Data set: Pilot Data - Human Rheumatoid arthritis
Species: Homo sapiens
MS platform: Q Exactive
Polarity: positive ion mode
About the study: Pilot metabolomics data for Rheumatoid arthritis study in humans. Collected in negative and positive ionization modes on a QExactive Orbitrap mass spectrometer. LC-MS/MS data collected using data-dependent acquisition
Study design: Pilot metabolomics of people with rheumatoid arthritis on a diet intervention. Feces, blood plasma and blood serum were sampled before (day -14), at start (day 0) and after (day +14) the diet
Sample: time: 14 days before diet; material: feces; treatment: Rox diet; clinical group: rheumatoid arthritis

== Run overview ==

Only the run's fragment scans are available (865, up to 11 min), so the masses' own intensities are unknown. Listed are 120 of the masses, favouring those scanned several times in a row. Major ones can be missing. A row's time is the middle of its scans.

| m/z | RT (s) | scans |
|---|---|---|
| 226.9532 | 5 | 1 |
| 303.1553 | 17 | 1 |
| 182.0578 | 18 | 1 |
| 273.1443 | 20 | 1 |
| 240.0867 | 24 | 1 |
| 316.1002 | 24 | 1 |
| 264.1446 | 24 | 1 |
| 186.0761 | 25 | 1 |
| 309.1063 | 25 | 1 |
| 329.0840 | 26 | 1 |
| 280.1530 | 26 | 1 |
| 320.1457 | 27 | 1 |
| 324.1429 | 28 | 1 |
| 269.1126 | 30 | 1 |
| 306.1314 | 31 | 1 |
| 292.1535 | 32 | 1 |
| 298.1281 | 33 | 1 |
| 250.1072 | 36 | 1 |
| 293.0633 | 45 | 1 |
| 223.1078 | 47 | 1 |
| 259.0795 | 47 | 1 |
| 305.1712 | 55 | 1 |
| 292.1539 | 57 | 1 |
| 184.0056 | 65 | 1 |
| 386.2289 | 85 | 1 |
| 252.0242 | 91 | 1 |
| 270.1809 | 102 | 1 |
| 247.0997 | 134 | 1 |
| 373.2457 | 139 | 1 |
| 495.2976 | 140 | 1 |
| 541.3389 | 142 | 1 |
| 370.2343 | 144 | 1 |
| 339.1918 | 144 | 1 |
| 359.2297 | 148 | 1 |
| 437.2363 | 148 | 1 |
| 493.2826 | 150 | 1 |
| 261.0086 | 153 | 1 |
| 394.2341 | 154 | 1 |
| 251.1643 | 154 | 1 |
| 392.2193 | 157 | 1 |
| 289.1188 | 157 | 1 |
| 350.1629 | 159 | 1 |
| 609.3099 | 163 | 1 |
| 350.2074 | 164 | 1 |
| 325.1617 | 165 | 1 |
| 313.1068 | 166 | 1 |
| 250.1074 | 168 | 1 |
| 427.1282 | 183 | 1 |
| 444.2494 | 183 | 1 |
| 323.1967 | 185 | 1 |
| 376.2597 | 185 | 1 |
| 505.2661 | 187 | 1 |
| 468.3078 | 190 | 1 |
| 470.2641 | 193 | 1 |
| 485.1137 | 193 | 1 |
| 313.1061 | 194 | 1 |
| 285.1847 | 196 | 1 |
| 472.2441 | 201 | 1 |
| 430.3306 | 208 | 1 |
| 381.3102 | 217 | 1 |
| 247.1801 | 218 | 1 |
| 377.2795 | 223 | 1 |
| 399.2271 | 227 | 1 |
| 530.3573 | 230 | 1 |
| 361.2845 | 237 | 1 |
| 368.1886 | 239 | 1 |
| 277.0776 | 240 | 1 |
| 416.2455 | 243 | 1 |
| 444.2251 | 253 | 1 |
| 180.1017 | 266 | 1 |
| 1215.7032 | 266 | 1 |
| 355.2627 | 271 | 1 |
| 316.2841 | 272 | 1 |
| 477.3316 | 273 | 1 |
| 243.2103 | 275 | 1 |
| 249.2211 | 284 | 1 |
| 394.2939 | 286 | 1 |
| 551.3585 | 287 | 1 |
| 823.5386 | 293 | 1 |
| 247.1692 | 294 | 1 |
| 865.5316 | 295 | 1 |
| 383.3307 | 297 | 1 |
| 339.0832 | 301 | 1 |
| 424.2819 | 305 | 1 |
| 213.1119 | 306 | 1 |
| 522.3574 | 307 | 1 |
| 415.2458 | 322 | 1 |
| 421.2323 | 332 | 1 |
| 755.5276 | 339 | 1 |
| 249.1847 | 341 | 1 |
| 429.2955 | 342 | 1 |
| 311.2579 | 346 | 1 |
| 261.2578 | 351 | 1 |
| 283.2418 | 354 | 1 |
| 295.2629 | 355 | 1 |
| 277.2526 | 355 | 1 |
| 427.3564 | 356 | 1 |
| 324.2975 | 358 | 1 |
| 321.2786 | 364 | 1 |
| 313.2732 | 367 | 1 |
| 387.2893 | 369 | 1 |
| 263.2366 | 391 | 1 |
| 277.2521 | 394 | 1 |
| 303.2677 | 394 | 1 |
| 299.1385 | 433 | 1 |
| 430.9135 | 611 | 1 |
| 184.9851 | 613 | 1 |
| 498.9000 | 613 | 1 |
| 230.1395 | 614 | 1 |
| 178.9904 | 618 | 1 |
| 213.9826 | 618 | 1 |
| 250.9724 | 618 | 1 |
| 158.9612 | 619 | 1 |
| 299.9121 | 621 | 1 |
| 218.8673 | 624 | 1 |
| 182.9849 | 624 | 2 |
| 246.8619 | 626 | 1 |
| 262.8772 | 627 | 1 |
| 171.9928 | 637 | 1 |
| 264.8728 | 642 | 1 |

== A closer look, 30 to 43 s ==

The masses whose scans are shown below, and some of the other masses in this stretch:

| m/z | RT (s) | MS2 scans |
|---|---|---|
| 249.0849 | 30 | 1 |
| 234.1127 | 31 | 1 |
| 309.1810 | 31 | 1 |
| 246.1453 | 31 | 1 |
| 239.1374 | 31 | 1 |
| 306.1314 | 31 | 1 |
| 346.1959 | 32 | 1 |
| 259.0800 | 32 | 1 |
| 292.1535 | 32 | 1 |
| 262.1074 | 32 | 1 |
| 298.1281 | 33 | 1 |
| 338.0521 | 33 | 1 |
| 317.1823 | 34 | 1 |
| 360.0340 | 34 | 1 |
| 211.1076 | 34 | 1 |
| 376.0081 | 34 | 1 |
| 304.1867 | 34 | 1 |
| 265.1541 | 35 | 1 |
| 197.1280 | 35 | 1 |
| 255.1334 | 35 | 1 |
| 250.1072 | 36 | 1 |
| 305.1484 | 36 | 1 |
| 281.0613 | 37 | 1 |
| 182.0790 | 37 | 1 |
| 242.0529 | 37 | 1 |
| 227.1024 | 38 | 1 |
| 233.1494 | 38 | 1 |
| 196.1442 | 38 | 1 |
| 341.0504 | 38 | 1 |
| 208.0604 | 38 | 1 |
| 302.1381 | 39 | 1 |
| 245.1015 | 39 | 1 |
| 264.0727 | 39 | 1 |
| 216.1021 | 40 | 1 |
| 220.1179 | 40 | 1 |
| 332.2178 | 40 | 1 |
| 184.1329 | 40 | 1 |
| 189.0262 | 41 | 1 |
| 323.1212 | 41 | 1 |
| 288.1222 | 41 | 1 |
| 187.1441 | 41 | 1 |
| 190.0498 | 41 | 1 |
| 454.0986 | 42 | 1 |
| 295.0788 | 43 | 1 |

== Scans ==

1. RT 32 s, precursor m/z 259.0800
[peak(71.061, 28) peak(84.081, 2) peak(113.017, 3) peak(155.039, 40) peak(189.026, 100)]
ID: [M+H]+ of C8H14N6S2, probably N=C(N)CCSCc1csc(N=C(N)N)n1. Confidence 0.72. Class: Azoles.
Annotated peaks:
- 189.026 = C5H9N4S2+ (*SCc1csc(N=C(N)N)n1)
- 155.039 = C5H7N4S+ (*Cc1csc(N=C(N)N)n1)
- 71.061 = C3H7N2+
Chance of each structure for C8H14N6S2 [M+H]+:
- N=C(N)CCSCc1csc(N=C(N)N)n1 0.72
- none of these 0.28

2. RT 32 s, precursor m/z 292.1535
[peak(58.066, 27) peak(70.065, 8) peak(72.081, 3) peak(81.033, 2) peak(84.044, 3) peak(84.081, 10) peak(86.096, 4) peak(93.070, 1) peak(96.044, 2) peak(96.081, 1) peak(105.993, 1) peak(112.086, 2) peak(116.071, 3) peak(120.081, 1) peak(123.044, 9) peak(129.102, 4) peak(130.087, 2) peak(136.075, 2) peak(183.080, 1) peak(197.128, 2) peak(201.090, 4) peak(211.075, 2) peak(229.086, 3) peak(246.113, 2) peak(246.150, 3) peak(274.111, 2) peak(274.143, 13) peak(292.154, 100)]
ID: Level 4: C16H21NO4 | [M+H]+.
Annotated peaks:
- 292.154 = C16H22NO4+ (precursor)
- 274.143 = C16H20NO3+
- 246.150 = C15H20NO2+
- 246.113 = C14H16NO3+
- 229.086 = C14H13O3+
- 211.075 = C14H11O2+
- 201.090 = C13H13O2+
- 183.080 = C13H11O+
- 136.075 = C8H10NO+
- 130.087 = C6H12NO2+
- 123.044 = C7H7O2+
- 120.081 = C8H10N+
- 116.071 = C5H10NO2+
- 96.081 = C6H10N+
- 96.044 = C5H6NO+
- 93.070 = C7H9+
- 86.096 = C5H12N+
- 84.081 = C5H10N+
- 84.044 = C4H6NO+
- 81.033 = C5H5O+
- 72.081 = C4H10N+
- 70.065 = C4H8N+
- 58.066 = C3H8N+

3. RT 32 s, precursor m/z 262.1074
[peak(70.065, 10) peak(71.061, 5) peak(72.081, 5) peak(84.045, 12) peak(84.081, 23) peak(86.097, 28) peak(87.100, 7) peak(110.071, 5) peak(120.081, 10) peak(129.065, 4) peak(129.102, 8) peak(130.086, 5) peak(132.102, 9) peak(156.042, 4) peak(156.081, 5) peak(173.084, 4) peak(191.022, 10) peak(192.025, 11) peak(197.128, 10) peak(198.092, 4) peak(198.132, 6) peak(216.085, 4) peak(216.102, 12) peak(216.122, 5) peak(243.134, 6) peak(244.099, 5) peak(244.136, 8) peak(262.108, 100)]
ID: Ion formula probably C14H16NO4+. This ion alone may not settle the call.

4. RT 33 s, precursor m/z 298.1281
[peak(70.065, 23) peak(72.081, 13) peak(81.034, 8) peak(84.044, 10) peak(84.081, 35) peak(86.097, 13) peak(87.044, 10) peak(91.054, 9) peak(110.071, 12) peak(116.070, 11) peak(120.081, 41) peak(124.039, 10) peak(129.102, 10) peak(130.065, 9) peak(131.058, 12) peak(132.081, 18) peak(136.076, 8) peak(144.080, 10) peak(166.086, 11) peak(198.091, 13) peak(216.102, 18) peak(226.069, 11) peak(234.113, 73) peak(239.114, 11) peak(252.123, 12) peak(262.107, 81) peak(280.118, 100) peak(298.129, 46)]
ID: Ion C14H20NO6+, likely [M+H]+ of C14H19NO6; structure open. Confidence 0.93.
Annotated peaks:
- 298.129 = C14H20NO6+ (precursor)
- 280.118 = C14H18NO5+
- 262.107 = C14H16NO4+
- 252.123 = C13H18NO4+
- 234.113 = C13H16NO3+
- 216.102 = C13H14NO2+
- 198.091 = C13H12NO+
- 166.086 = C9H12NO2+
- 144.080 = C10H10N+
- 136.076 = C8H10NO+
- 132.081 = C9H10N+
- 130.065 = C9H8N+
- 124.039 = C6H6NO2+
- 120.081 = C8H10N+
- 116.070 = C5H10NO2+
- 91.054 = C7H7+
- 87.044 = C4H7O2+
- 86.097 = C5H12N+
- 84.081 = C5H10N+
- 84.044 = C4H6NO+
- 81.034 = C5H5O+
- 72.081 = C4H10N+
- 70.065 = C4H8N+
Chance of each structure for C14H19NO6 [M+H]+:
- O=C(O)C(Cc1ccccc1)NCC1(O)OCC(O)C1O 0.24
- O=C(O)C(Cc1ccccc1)NCC(=O)C(O)C(O)CO 0.19
- none of these 0.57

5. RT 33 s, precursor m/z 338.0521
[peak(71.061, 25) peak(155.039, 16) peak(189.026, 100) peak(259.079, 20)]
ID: famotidine, NC(N)=Nc1nc(CSCCC(N)=NS(N)(=O)=O)cs1; C8H15N7O2S3, [M+H]+. No standard was run. Confidence 0.95.
Annotated peaks:
- 259.079 = C8H15N6S2+ (*N=C(N)CCSCc1csc(N=C(N)N)n1)
- 189.026 = C5H9N4S2+ (*SCc1csc(N=C(N)N)n1)
- 155.039 = C5H7N4S+ (*Cc1csc(N=C(N)N)n1)
- 71.061 = C3H7N2+
Chance of each structure for C8H15N7O2S3 [M+H]+:
- famotidine, NC(N)=Nc1nc(CSCCC(N)=NS(N)(=O)=O)cs1 0.95
- none of these 0.05

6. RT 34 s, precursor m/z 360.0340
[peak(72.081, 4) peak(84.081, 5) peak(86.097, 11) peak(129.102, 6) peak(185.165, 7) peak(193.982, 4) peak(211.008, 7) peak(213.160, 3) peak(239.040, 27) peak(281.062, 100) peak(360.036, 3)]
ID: Comes out with scan 5, and the two masses fit one molecule, C8H15N7O2S3, as [M+H]+ there and [M+Na]+ here. Putatively famotidine (C8H15N7O2S3, [M+Na]+): NC(N)=Nc1nc(CSCCC(N)=NS(N)(=O)=O)cs1.
Annotated peaks:
- 360.036 = C8H15N7NaO2S3+ (precursor)
- 281.062 = C8H14N6NaS2+
- 239.040 = C7H12N4NaS2+
- 211.008 = C5H8N4NaS2+
- 193.982 = C5H5N3NaS2+

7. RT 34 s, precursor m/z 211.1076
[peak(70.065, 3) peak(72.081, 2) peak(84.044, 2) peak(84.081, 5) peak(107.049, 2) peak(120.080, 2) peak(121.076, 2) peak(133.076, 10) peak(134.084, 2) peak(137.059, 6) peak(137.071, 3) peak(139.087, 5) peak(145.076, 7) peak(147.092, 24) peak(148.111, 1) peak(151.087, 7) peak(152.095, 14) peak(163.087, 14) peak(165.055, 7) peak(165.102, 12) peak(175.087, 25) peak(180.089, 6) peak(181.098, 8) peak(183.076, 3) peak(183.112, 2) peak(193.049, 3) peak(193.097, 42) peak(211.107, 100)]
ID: Ion C10H15N2O3+, likely [M+H]+ of C10H14N2O3; structure open. Confidence 0.86.
Annotated peaks:
- 211.107 = C10H15N2O3+ (precursor)
- 193.097 = C10H13N2O2+
- 183.112 = C9H15N2O2+
- 183.076 = C8H11N2O3+
- 181.098 = C9H13N2O2+
- 180.089 = C9H12N2O2+•
- 175.087 = C10H11N2O+
- 165.102 = C9H13N2O+
- 165.055 = C9H9O3+
- 163.087 = C9H11N2O+
- 152.095 = C8H12N2O+•
- 151.087 = C8H11N2O+
- 147.092 = C9H11N2+
- 145.076 = C9H9N2+
- 139.087 = C7H11N2O+
- 137.071 = C7H9N2O+
- 137.059 = C8H9O2+
- 133.076 = C8H9N2+
- 121.076 = C7H9N2+
- 84.081 = C5H10N+
- 70.065 = C4H8N+

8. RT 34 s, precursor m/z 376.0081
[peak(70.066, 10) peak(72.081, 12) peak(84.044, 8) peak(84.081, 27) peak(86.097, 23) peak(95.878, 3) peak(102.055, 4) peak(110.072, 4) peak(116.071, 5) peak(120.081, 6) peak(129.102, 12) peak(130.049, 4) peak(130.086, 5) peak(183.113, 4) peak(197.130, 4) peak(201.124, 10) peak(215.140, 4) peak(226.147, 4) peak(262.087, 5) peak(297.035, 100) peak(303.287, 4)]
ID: Elutes with scan 5, and the two masses fit one molecule, C8H15N7O2S3, as [M+H]+ there and [M+K]+ here. [M+K]+ of C8H15N7O2S3, probably famotidine, NC(N)=Nc1nc(CSCCC(N)=NS(N)(=O)=O)cs1. This ion alone may not settle the call. Confidence 0.87.
Annotated peaks:
- 297.035 = C8H14KN6S2+
- 84.044 = C4H6NO+
- 72.081 = C4H10N+
- 70.066 = C4H8N+

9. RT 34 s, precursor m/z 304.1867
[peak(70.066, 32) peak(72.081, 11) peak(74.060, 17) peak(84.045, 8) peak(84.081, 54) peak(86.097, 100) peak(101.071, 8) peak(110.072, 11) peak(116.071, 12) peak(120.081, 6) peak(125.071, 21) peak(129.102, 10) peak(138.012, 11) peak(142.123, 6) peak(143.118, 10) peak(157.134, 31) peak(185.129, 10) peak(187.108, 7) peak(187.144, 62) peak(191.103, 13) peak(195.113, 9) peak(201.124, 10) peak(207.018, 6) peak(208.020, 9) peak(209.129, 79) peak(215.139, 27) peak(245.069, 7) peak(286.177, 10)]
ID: Ion C13H26N3O5+, likely [M+H]+ of C13H25N3O5; structure open. Confidence 0.91.
Annotated peaks:
- 215.139 = C10H19N2O3+
- 209.129 = C11H17N2O2+
- 201.124 = C9H17N2O3+
- 195.113 = C10H15N2O2+
- 191.103 = C7H15N2O4+
- 187.144 = C9H19N2O2+
- 187.108 = C8H15N2O3+
- 185.129 = C9H17N2O2+
- 157.134 = C8H17N2O+
- 143.118 = C7H15N2O+
- 142.123 = C8H16NO+
- 129.102 = C6H13N2O+
- 125.071 = C6H9N2O+
- 120.081 = C8H10N+
- 116.071 = C5H10NO2+
- 110.072 = C5H8N3+
- 101.071 = C4H9N2O+
- 86.097 = C5H12N+
- 84.081 = C5H10N+
- 84.045 = C4H6NO+
- 74.060 = C3H8NO+
- 72.081 = C4H10N+
- 70.066 = C4H8N+
Chance of each structure for C13H25N3O5 [M+H]+:
- Ile-Ala-Thr, CCC(C)C(N)C(=O)NC(C)C(=O)NC(C(=O)O)C(C)O 0.22
- Leu-Ala-Thr, CC(C)CC(N)C(=O)NC(C)C(=O)NC(C(=O)O)C(C)O 0.06
- none of these 0.72

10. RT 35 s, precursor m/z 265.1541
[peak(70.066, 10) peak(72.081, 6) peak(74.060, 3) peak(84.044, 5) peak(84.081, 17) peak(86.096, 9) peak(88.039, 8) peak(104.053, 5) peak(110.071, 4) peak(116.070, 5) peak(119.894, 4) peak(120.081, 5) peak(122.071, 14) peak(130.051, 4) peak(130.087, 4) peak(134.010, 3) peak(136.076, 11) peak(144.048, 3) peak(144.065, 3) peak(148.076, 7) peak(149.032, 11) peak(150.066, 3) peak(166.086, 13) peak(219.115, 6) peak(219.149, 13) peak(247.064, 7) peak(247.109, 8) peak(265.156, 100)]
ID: Ion C14H21N2O3+, likely [M+H]+ of C14H20N2O3; structure open. Confidence 0.75.
Annotated peaks:
- 265.156 = C14H21N2O3+ (precursor)
- 219.149 = C13H19N2O+
- 166.086 = C9H12NO2+
- 148.076 = C9H10NO+
- 144.065 = C6H10NO3+
- 136.076 = C8H10NO+
- 130.087 = C6H12NO2+
- 130.051 = C5H8NO3+
- 120.081 = C8H10N+
- 116.070 = C5H10NO2+
- 88.039 = C3H6NO2+
- 86.096 = C5H12N+
- 84.081 = C5H10N+
- 84.044 = C4H6NO+
- 74.060 = C3H8NO+
- 72.081 = C4H10N+
- 70.066 = C4H8N+

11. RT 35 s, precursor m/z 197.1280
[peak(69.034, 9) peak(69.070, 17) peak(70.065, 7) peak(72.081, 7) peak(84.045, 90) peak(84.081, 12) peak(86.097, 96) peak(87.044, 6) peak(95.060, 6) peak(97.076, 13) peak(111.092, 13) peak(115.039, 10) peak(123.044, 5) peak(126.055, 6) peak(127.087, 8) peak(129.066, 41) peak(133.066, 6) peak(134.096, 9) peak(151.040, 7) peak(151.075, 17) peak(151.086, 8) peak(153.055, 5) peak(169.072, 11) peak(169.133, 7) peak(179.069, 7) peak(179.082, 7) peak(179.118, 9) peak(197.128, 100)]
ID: The ion is C10H17N2O2+. Confidence 1.00.
Annotated peaks:
- 197.128 = C10H17N2O2+ (precursor)
- 179.118 = C10H15N2O+
- 169.133 = C9H17N2O+
- 151.086 = C8H11N2O+
- 151.075 = C9H11O2+
- 134.096 = C9H12N+
- 133.066 = C9H9O+
- 129.066 = C5H9N2O2+
- 127.087 = C6H11N2O+
- 126.055 = C6H8NO2+
- 123.044 = C7H7O2+
- 111.092 = C6H11N2+
- 97.076 = C5H9N2+
- 95.060 = C5H7N2+
- 87.044 = C4H7O2+
- 86.097 = C5H12N+
- 84.081 = C5H10N+
- 84.045 = C4H6NO+
- 72.081 = C4H10N+
- 70.065 = C4H8N+
- 69.070 = C5H9+
- 69.034 = C4H5O+

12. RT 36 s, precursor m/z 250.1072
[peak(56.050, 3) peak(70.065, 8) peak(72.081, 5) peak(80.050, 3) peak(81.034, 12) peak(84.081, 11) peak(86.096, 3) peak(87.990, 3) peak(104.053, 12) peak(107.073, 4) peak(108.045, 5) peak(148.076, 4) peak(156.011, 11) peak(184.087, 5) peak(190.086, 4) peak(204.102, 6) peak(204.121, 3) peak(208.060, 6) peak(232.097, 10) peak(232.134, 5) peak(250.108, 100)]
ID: The ion is C13H16NO4+. Confidence 0.95.
Annotated peaks:
- 250.108 = C13H16NO4+ (precursor)
- 232.097 = C13H14NO3+
- 208.060 = C10H10NO4+
- 204.102 = C12H14NO2+
- 190.086 = C11H12NO2+
- 148.076 = C9H10NO+
- 108.045 = C6H6NO+
- 107.073 = C7H9N+•
- 86.096 = C5H12N+
- 84.081 = C5H10N+
- 81.034 = C5H5O+
- 80.050 = C5H6N+
- 72.081 = C4H10N+
- 70.065 = C4H8N+
- 56.050 = C3H6N+

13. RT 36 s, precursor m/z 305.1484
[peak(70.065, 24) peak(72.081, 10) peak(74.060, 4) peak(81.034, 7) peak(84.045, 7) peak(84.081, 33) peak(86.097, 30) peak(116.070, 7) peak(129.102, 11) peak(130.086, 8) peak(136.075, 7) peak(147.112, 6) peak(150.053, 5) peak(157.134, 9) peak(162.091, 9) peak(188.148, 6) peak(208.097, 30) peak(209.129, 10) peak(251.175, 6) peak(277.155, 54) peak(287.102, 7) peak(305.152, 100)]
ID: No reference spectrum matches. Formula candidates: C16H21N2O4+, score 0.11. Mass differences fit CO to 277.155. Fragments with one fitting formula: 157.134 C8H17N2O+, 147.112 C6H15N2O2+, 129.102 C6H13N2O+, 116.070 C5H10NO2+, 86.097 C5H12N+, 84.081 C5H10N+, 84.045 C4H6NO+, 81.034 C5H5O+, 74.060 C3H8NO+, 72.081 C4H10N+, 70.065 C4H8N+. Possible markers: 86.097 (leucine or isoleucine immonium), 84.081 (lysine or pipecolate immonium), 70.065 (proline immonium).

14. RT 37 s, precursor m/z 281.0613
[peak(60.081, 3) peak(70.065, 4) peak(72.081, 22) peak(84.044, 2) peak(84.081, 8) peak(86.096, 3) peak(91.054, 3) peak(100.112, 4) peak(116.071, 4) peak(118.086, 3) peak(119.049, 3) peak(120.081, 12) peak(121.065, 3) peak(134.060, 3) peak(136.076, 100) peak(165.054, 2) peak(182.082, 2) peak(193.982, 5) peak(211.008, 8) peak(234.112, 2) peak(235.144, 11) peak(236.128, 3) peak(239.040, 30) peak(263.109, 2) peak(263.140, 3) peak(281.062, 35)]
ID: Elutes with scan 1, and together they fit one molecule, C8H14N6S2, as [M+H]+ there and [M+Na]+ here. So this ion is probably C8H14N6NaS2+.

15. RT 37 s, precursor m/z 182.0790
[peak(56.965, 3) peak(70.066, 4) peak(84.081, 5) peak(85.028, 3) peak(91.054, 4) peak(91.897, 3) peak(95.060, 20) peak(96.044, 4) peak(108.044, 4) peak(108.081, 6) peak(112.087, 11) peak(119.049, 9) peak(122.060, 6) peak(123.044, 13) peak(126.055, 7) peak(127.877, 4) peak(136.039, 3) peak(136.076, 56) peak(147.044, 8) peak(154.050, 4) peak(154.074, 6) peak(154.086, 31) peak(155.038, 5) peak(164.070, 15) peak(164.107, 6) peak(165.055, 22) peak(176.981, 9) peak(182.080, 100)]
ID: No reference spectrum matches. No formula scored well. Fragments with one fitting formula: 154.050 C7H8NO3+, 126.055 C6H8NO2+, 123.044 C7H7O2+, 112.087 C5H10N3+, 108.044 C6H6NO+, 85.028 C4H5O2+, 84.081 C5H10N+, 70.066 C4H8N+.

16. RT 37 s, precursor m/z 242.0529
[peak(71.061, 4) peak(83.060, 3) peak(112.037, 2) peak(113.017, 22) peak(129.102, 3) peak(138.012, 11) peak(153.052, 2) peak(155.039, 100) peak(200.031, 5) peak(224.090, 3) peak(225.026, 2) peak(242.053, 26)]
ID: [M+H]+ of C8H11N5S2, probably N#CCCSCc1csc(N=C(N)N)n1. Confidence 0.73. Class: Azoles.
Annotated peaks:
- 242.053 = C8H12N5S2+ (precursor)
- 200.031 = C7H10N3S2+
- 155.039 = C5H7N4S+ (*Cc1csc(N=C(N)N)n1)
- 138.012 = C5H4N3S+
- 113.017 = C4H5N2S+
Chance of each structure for C8H11N5S2 [M+H]+:
- N#CCCSCc1csc(N=C(N)N)n1 0.73
- none of these 0.27

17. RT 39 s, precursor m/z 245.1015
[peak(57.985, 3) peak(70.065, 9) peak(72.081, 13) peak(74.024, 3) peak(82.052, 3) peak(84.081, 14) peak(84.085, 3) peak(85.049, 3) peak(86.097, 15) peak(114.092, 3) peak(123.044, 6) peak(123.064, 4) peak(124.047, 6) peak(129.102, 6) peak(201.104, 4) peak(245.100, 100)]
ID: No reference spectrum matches. No formula scored well. Fragments with one fitting formula: 129.102 C6H13N2O+, 123.044 C7H7O2+, 114.092 C6H12NO+, 86.097 C5H12N+, 84.081 C5H10N+, 74.024 C2H4NO2+, 72.081 C4H10N+, 70.065 C4H8N+. Possible markers: 86.097 (leucine or isoleucine immonium), 84.081 (lysine or pipecolate immonium), 70.065 (proline immonium).

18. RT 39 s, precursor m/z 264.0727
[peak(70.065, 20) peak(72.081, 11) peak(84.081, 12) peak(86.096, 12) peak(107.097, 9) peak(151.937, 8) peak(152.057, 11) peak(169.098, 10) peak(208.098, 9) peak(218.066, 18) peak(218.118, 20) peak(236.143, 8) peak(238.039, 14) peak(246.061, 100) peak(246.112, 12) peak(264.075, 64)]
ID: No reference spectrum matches. Formula candidates: C10H18NO3S2+, score 0.09. Mass differences fit H2O to 246.061. Fragments with one fitting formula: 86.096 C5H12N+, 84.081 C5H10N+, 72.081 C4H10N+, 70.065 C4H8N+. Possible markers: 70.065 (proline immonium).

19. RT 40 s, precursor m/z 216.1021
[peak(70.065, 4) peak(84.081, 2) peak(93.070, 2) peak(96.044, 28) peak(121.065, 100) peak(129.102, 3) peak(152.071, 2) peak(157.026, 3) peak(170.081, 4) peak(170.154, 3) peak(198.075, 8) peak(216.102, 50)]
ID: Ion C13H14NO2+, likely [M+H]+ of C13H13NO2; structure open. Confidence 0.77.
Annotated peaks:
- 216.102 = C13H14NO2+ (precursor)
- 121.065 = C8H9O+
- 96.044 = C5H6NO+
Chance of each structure for C13H14NO2 [M]+:
- Oc1ccc(CC[n+]2cccc(O)c2)cc1 (in silico) 0.19
- none of these 0.81

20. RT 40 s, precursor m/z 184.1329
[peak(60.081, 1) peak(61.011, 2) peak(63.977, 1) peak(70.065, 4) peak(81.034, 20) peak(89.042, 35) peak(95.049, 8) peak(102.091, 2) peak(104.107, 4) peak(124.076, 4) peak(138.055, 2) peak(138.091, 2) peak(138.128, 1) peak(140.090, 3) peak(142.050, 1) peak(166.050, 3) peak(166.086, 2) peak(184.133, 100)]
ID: Ion formula probably C10H18NO2+. The call may need more than this one scan. Confidence 0.84.
Annotated peaks:
- 184.133 = C10H18NO2+ (precursor)
- 138.091 = C8H12NO+
- 124.076 = C7H10NO+
- 104.107 = C5H14NO+
- 102.091 = C5H12NO+
- 95.049 = C6H7O+
- 81.034 = C5H5O+
- 70.065 = C4H8N+
Chance of each structure for C10H18NO2 [M]+:
- C[N+](C)(C)CCOCc1ccco1 (in silico) 0.14
- none of these 0.86

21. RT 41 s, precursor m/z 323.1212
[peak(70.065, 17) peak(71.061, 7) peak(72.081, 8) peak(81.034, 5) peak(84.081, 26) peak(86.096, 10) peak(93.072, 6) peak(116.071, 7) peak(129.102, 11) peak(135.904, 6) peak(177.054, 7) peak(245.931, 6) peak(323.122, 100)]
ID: Ion formula probably C13H20N2NaO6+. This ion alone may not settle the call. Confidence 0.58.
Annotated peaks:
- 323.122 = C13H20N2NaO6+ (precursor)
- 129.102 = C6H13N2O+
- 116.071 = C5H10NO2+
- 86.096 = C5H12N+
- 84.081 = C5H10N+
- 81.034 = C5H5O+
- 72.081 = C4H10N+
- 71.061 = C3H7N2+
- 70.065 = C4H8N+

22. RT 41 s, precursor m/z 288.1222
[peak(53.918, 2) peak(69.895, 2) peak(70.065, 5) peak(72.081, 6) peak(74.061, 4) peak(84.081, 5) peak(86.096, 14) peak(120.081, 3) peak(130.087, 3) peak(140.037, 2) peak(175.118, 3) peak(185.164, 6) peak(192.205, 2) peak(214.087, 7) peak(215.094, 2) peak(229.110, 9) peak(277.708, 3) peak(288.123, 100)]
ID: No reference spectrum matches. Formula candidates: C16H18NO4+, score 0.53. Top candidate: [M+H]+ of C16H17NO4. If C16H18NO4+: assigned ions: 214.087 C13H12NO2+, 130.087 C6H12NO2+, 120.081 C8H10N+, 86.096 C5H12N+, 84.081 C5H10N+, 74.061 C3H8NO+, 72.081 C4H10N+, 70.065 C4H8N+.

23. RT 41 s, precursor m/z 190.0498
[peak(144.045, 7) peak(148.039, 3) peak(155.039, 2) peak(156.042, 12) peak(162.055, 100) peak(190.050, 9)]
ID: [M+H]+ of C10H7NO3, probably Kynurenic acid, O=C(O)c1cc(=O)c2ccccc2[nH]1. Confidence 0.76. Class: Quinolines and derivatives.
Annotated peaks:
- 190.050 = C10H8NO3+ (precursor)
- 162.055 = C9H8NO2+
- 144.045 = C9H6NO+
Chance of each structure for C10H7NO3 [M+H]+:
- Kynurenic acid, O=C(O)c1cc(=O)c2ccccc2[nH]1 0.76
- 8-hydroxy-2-quinolinecarboxylic acid, O=C(O)c1ccc2cccc(O)c2n1 0.05
- none of these 0.19

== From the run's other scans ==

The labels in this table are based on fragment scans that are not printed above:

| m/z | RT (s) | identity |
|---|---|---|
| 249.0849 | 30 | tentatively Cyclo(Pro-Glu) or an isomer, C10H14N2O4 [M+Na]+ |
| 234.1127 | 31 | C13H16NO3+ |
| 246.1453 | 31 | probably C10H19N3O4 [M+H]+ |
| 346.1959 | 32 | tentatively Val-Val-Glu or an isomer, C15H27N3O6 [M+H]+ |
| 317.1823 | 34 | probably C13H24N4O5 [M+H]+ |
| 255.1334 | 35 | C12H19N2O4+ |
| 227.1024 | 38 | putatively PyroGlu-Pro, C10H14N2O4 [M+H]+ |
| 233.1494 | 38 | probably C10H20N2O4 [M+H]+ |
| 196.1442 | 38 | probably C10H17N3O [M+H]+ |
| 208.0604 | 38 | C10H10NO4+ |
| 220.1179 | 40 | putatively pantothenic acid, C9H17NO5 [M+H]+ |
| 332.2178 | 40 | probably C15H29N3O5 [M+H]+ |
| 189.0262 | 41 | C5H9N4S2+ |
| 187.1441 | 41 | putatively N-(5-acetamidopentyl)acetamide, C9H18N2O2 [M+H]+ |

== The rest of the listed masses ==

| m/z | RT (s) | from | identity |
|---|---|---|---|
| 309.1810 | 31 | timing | probably [M+NH4]+ of the molecule that gives 292.1535 (C16H21NO4) |
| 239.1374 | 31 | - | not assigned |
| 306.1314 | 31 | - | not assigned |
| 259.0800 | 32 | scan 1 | likely N=C(N)CCSCc1csc(N=C(N)N)n1, C8H14N6S2 [M+H]+ |
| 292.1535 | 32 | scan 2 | probably C16H21NO4 [M+H]+ |
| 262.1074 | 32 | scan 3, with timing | probably [M+H-2H2O]+ of the molecule that gives 298.1281 (C14H19NO6) |
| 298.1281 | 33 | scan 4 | probably C14H19NO6 [M+H]+ |
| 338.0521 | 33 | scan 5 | famotidine, C8H15N7O2S3 [M+H]+ |
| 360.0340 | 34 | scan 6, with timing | probably [M+Na]+ of the molecule that gives 338.0521 (famotidine) |
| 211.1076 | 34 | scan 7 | probably C10H14N2O3 [M+H]+ |
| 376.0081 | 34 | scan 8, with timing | probably [M+K]+ of the molecule that gives 338.0521 (famotidine) |
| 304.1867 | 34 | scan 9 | probably C13H25N3O5 [M+H]+ |
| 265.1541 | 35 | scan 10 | probably C14H20N2O3 [M+H]+ |
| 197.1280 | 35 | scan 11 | C10H17N2O2+ |
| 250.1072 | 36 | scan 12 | C13H16NO4+ |
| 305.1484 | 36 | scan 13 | not assigned |
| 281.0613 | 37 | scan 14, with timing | probably [M+Na]+ of the molecule that gives 259.0800 (likely N=C(N)CCSCc1csc(N=C(N)N)n1) |
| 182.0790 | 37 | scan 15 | not assigned |
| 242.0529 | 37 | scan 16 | likely N#CCCSCc1csc(N=C(N)N)n1, C8H11N5S2 [M+H]+ |
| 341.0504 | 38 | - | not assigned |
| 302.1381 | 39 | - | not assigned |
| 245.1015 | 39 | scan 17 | not assigned |
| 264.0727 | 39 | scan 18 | not assigned |
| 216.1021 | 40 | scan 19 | probably C13H13NO2 [M+H]+ |
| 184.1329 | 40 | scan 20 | tentatively C10H18NO2+ |
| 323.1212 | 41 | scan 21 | tentatively C13H20N2NaO6+ |
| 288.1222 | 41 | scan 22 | not assigned |
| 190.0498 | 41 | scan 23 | likely Kynurenic acid, C10H7NO3 [M+H]+ |
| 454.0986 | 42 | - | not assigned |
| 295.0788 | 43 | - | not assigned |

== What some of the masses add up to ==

- At 32 s, 2 masses probably come from one molecule, likely N=C(N)CCSCc1csc(N=C(N)N)n1 (C8H14N6S2): 259.0800 [M+H]+ and 281.0613 [M+Na]+.
- At 32 s, 2 masses probably come from one molecule, C16H21NO4: 292.1535 [M+H]+ and 309.1810 [M+NH4]+.
- At 33 s, 2 masses probably come from one molecule, C14H19NO6: 298.1281 [M+H]+ and 262.1074 [M+H-2H2O]+.
- At 33 s, 3 masses probably come from one molecule, famotidine (C8H15N7O2S3): 338.0521 [M+H]+, 360.0340 [M+Na]+ and 376.0081 [M+K]+.